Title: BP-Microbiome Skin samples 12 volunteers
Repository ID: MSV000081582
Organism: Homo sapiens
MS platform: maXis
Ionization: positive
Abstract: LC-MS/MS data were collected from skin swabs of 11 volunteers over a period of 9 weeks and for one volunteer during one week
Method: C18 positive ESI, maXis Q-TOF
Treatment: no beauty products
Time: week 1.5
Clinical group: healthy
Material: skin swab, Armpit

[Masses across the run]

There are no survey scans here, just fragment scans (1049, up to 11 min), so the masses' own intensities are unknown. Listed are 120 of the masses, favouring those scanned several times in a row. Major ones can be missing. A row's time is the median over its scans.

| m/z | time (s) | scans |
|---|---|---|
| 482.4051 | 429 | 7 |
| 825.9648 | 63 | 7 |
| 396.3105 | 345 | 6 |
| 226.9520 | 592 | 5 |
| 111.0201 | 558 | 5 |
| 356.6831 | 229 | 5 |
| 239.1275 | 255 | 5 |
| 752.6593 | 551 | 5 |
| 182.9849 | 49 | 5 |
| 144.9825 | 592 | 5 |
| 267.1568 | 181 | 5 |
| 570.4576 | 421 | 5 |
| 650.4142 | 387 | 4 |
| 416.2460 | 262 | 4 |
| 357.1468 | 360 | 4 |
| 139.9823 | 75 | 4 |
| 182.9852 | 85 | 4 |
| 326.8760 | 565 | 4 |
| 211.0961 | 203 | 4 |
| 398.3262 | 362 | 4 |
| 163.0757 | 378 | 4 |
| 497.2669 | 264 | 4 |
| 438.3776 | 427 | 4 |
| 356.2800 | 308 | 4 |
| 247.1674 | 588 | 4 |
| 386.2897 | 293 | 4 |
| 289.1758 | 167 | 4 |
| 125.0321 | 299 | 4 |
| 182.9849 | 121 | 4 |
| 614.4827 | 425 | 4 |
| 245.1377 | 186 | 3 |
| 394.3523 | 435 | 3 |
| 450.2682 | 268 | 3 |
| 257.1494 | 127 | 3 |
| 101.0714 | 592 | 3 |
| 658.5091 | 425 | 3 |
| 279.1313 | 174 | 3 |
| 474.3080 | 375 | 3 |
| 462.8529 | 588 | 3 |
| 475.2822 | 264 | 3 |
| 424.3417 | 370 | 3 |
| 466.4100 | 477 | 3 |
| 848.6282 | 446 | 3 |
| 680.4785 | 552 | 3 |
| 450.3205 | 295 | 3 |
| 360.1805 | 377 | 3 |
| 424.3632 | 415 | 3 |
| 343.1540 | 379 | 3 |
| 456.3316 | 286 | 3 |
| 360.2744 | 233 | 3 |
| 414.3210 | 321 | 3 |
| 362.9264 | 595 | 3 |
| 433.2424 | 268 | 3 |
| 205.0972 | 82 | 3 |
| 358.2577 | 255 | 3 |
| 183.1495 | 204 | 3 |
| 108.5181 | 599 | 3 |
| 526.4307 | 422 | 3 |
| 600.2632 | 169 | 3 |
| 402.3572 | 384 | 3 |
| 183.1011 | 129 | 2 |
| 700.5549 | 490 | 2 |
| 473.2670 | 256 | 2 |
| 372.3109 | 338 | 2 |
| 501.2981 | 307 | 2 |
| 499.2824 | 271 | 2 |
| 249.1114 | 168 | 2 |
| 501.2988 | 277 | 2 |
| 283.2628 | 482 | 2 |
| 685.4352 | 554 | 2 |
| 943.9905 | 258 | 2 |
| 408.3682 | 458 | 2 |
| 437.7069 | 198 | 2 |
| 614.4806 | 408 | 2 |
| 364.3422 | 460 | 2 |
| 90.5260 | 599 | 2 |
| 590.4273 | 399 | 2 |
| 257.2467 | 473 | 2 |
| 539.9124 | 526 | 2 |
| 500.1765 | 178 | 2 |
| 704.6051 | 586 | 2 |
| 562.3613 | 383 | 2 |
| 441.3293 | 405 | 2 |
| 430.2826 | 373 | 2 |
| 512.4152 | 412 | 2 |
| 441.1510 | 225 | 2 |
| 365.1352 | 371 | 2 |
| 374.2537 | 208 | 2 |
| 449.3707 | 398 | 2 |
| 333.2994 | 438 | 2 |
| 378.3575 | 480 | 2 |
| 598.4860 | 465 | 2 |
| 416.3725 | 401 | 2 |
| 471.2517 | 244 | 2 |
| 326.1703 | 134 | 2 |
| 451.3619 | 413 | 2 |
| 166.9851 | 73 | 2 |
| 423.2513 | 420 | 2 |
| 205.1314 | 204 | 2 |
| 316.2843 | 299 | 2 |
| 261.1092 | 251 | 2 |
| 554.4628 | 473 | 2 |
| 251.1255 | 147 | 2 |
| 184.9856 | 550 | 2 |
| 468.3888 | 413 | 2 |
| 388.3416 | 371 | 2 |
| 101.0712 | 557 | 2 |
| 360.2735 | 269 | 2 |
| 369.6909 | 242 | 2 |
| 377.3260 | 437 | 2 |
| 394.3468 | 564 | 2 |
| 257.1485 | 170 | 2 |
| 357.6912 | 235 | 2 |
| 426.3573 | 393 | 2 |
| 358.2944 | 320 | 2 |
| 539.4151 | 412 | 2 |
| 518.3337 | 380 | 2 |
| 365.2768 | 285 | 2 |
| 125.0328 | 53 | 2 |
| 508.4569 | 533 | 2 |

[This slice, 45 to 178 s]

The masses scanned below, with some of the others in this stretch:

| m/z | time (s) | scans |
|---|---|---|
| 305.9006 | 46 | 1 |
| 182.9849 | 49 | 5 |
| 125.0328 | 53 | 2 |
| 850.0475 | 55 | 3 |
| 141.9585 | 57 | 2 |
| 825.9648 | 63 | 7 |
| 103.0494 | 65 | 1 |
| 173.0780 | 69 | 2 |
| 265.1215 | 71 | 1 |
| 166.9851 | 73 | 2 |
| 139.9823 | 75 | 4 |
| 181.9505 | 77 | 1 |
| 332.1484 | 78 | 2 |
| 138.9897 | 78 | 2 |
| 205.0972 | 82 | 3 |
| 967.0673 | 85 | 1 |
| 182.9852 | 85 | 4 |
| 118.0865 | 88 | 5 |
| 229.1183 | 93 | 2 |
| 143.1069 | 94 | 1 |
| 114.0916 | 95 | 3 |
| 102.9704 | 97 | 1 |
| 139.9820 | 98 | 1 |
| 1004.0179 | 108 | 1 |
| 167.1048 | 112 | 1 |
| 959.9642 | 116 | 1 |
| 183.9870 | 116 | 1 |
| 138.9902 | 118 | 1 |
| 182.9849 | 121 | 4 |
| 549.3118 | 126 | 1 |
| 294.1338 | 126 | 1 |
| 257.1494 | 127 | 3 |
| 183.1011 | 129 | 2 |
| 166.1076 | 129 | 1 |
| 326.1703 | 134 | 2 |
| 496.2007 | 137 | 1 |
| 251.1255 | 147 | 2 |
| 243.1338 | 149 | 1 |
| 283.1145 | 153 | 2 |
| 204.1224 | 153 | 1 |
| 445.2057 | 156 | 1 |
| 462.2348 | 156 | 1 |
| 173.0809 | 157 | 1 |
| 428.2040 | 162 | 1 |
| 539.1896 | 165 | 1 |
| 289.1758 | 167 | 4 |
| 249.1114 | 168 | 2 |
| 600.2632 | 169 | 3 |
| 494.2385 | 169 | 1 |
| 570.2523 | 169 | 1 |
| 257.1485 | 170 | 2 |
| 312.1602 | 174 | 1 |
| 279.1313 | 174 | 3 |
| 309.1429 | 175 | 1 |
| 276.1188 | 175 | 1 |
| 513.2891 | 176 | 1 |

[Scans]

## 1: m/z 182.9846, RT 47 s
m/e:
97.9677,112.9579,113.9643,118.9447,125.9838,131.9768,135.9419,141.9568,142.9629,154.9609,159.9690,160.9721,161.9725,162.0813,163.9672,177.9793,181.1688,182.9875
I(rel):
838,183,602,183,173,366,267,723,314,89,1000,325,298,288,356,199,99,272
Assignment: Reads as inorganic or metal-containing ion.

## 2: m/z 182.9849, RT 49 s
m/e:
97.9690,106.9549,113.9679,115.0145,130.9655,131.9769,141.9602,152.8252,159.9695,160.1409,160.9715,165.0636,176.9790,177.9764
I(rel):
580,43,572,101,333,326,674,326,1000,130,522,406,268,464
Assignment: Reads as inorganic or metal-containing ion.

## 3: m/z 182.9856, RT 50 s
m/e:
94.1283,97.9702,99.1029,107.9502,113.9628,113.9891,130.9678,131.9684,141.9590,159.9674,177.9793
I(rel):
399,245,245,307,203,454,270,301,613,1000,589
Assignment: Reads as inorganic or metal-containing ion. A better scan would help confirm this.

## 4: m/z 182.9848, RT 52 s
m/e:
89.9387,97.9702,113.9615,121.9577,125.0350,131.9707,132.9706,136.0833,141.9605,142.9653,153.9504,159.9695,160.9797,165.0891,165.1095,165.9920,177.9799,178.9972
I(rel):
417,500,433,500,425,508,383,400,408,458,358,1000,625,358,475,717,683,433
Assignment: Reads as inorganic or metal-containing ion. A better scan would help confirm this.

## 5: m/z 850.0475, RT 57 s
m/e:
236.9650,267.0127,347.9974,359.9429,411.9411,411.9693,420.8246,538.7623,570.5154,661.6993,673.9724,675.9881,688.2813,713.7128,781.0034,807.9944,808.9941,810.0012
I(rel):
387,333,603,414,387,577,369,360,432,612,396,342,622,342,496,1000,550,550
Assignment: Losses from the precursor: C3H6 to 807.9944.

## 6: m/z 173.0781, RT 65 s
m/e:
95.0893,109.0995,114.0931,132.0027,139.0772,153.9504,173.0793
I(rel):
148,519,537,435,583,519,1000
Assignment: Ion formula probably C6H14NaO4+. This ion alone may not settle the call.

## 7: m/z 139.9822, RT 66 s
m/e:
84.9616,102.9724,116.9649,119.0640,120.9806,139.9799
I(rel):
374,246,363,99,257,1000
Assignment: Reads as inorganic or metal-containing ion. A better scan would help confirm this.

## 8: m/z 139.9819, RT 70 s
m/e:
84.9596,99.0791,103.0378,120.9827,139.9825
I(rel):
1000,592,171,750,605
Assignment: Reads as inorganic or metal-containing ion. A better scan would help confirm this.

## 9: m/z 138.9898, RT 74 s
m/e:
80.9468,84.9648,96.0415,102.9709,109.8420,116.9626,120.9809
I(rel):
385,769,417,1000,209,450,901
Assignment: Reads as inorganic or metal-containing ion. A better scan would help confirm this.

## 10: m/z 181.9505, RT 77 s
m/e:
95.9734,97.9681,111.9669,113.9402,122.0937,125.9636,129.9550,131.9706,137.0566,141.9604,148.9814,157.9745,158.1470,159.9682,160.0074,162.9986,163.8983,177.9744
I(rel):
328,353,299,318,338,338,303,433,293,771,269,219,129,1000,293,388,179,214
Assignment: Ion formula probably C4HNNaO4S+. This ion alone may not settle the call. Much of the strong signal is not assigned to this ion.

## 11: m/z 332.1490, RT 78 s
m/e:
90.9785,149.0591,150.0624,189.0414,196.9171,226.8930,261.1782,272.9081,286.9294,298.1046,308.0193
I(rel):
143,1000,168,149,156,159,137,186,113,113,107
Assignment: Ion C18H22NO5+, likely [M+NH4]+ of C18H18O5; structure open. A better scan would help confirm this.
Peaks: 149.0591 C9H9O2+; 298.1046 C17H16NO4+
Ranked candidates for C18H18O5 [M+NH4]+: Diethylene glycol dibenzoate, O=C(OCCOCCOC(=O)c1ccccc1)c1ccccc1, p=0.32; none of these, p=0.68

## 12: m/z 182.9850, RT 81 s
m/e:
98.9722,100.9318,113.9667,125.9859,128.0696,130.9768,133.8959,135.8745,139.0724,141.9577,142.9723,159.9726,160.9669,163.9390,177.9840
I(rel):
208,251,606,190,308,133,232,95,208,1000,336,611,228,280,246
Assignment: Reads as inorganic or metal-containing ion. A better scan would help confirm this.

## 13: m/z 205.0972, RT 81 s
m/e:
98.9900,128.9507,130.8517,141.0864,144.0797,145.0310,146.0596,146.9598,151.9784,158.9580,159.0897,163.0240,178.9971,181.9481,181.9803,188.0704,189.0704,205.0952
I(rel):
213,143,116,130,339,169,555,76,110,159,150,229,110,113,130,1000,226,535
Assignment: Ion C11H13N2O2+, likely [M+H]+ of C11H12N2O2; structure open.

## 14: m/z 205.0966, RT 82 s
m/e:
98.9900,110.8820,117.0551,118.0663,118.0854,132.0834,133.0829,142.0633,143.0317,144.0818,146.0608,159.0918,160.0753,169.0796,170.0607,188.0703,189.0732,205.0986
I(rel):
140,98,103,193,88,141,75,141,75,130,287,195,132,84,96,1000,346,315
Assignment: [M+H]+ of C11H12N2O2, probably Tryptophan, NC(Cc1c[nH]c2ccccc12)C(=O)O. Likely class: Indoles and derivatives.
Peaks: 118.0663 C8H8N+; 144.0818 C10H10N+; 146.0608 C9H8NO+; 159.0918 C10H11N2+ tryptophan immonium; 160.0753 C10H10NO+; 170.0607 C11H8NO+; 188.0703 C11H10NO2+; 205.0986 precursor
Ranked candidates for C11H12N2O2 [M+H]+: Tryptophan, NC(Cc1c[nH]c2ccccc12)C(=O)O, p=0.80; none of these, p=0.20

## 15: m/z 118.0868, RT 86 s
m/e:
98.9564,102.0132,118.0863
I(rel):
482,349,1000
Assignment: Ion formula probably C5H12NO2+. A better scan would help confirm this.

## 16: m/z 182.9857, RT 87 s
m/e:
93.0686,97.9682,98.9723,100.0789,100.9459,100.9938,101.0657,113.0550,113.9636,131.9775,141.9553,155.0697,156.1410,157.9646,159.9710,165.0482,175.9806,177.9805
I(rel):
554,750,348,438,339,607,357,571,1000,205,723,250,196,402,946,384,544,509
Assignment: Reads as inorganic or metal-containing ion. A better scan would help confirm this.

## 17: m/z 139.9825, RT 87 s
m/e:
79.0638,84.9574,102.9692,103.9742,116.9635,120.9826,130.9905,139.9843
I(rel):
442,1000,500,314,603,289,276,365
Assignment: Reads as inorganic or metal-containing ion. A better scan would help confirm this.

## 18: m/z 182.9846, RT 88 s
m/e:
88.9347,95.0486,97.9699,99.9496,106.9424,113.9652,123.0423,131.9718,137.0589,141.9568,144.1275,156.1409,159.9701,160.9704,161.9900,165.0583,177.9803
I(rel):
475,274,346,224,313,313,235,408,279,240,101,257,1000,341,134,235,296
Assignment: Reads as inorganic or metal-containing ion. A better scan would help confirm this.

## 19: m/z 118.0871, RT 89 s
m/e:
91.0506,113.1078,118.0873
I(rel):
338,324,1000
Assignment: Ion formula probably C5H12NO2+. A better scan would help confirm this.

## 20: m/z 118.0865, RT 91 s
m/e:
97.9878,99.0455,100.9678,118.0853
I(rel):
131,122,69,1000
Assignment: Ion formula probably C5H12NO2+.

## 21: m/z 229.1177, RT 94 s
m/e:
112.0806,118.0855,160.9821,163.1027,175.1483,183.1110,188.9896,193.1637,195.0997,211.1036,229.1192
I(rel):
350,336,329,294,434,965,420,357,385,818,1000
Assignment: Composition C10H17N2O4+; not identified further. A better scan would help confirm this.

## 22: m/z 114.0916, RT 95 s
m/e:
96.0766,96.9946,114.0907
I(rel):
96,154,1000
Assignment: Composition C6H12NO+; not identified further. A better scan would help confirm this.

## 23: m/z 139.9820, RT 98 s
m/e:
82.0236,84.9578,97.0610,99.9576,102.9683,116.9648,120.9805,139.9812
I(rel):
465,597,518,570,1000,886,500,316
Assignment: Reads as inorganic or metal-containing ion.

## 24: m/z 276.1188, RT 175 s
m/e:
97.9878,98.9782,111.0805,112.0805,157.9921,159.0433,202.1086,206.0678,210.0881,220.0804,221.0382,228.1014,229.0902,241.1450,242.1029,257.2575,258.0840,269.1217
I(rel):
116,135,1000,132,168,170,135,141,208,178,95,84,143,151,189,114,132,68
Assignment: Candidate ion formulas, none certain: C10H18N3O6+, score 0.17.

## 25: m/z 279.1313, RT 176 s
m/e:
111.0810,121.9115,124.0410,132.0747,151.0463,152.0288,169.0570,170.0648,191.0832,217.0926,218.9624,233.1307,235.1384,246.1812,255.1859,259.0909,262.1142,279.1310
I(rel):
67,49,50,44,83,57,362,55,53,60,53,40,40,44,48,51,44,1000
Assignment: Ion C12H20N2NaO4+, likely [M+Na]+ of C12H20N2O4; structure open. Likely class: Carboxylic acids and derivatives. This ion alone may not settle the call.
Peaks: 111.0810 C7H11O+; 151.0463 C5H8N2NaO2+; 169.0570 C5H10N2NaO3+; 217.0926 C10H14N2NaO2+; 279.1310 precursor

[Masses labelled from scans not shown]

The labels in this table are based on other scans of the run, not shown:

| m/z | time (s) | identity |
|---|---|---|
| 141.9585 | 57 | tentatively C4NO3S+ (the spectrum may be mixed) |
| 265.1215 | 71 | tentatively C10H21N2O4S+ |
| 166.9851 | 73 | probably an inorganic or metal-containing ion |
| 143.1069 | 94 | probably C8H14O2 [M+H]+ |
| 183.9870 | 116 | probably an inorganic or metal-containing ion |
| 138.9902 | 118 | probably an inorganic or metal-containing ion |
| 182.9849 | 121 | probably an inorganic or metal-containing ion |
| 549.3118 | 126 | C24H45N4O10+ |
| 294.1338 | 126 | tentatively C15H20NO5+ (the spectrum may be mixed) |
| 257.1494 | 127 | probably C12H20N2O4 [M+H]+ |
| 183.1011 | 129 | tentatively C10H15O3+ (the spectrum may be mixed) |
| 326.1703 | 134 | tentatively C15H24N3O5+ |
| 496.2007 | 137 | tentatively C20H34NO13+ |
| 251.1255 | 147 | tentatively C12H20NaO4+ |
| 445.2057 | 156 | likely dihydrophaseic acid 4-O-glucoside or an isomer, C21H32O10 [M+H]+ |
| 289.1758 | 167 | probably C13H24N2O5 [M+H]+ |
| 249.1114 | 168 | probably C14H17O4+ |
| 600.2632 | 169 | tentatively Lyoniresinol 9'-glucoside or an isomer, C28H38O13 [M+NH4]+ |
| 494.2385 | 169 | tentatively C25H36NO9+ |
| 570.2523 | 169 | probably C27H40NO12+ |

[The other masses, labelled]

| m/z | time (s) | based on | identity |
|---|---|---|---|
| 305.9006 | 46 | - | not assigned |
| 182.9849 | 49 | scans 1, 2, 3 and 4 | probably an inorganic or metal-containing ion |
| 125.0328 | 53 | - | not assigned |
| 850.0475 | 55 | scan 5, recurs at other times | not assigned (perhaps background, or a peak's tail) |
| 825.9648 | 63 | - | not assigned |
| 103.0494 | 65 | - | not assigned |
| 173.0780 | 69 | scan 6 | tentatively C6H14NaO4+ |
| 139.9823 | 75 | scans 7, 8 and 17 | probably an inorganic or metal-containing ion |
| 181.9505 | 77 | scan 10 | tentatively C4HNNaO4S+ (the spectrum may be mixed) |
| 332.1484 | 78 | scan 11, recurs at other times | probably C18H18O5 [M+NH4]+ (perhaps background, or a peak's tail) |
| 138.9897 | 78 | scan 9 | probably an inorganic or metal-containing ion |
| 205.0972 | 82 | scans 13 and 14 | likely Tryptophan, C11H12N2O2 [M+H]+ |
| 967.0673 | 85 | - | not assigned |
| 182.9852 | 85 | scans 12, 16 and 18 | probably an inorganic or metal-containing ion |
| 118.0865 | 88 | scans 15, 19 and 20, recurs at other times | tentatively C5H12NO2+ (perhaps background, or a peak's tail) |
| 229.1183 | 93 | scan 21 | probably C10H17N2O4+ |
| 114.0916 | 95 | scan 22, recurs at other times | probably C6H12NO+ (perhaps background, or a peak's tail) |
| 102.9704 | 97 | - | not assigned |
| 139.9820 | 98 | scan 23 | probably an inorganic or metal-containing ion |
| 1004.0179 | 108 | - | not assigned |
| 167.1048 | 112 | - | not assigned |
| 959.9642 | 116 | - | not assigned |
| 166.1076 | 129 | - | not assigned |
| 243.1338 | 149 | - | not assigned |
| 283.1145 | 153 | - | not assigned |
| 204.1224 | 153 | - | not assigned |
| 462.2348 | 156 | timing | probably [M+NH4]+ of the molecule that gives 445.2057 (likely dihydrophaseic acid 4-O-glucoside or an isomer) |
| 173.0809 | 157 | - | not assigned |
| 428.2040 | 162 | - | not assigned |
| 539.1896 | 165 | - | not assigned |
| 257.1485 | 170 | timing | probably [M+H]+ of the molecule that gives 279.1313 (C12H20N2O4) |
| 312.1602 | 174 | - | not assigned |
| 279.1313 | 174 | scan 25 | probably C12H20N2O4 [M+Na]+ |
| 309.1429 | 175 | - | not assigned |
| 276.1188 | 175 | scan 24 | not assigned |
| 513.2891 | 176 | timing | probably [2M+H]+ of the molecule that gives 279.1313 (C12H20N2O4) |

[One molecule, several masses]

- At 156 s, 2 masses probably come from one molecule, likely dihydrophaseic acid 4-O-glucoside or an isomer (C21H32O10): 445.2057 [M+H]+ and 462.2348 [M+NH4]+.
- At 174 s, 3 masses probably come from one molecule, C12H20N2O4: 279.1313 [M+Na]+, 257.1485 [M+H]+ and 513.2891 [2M+H]+.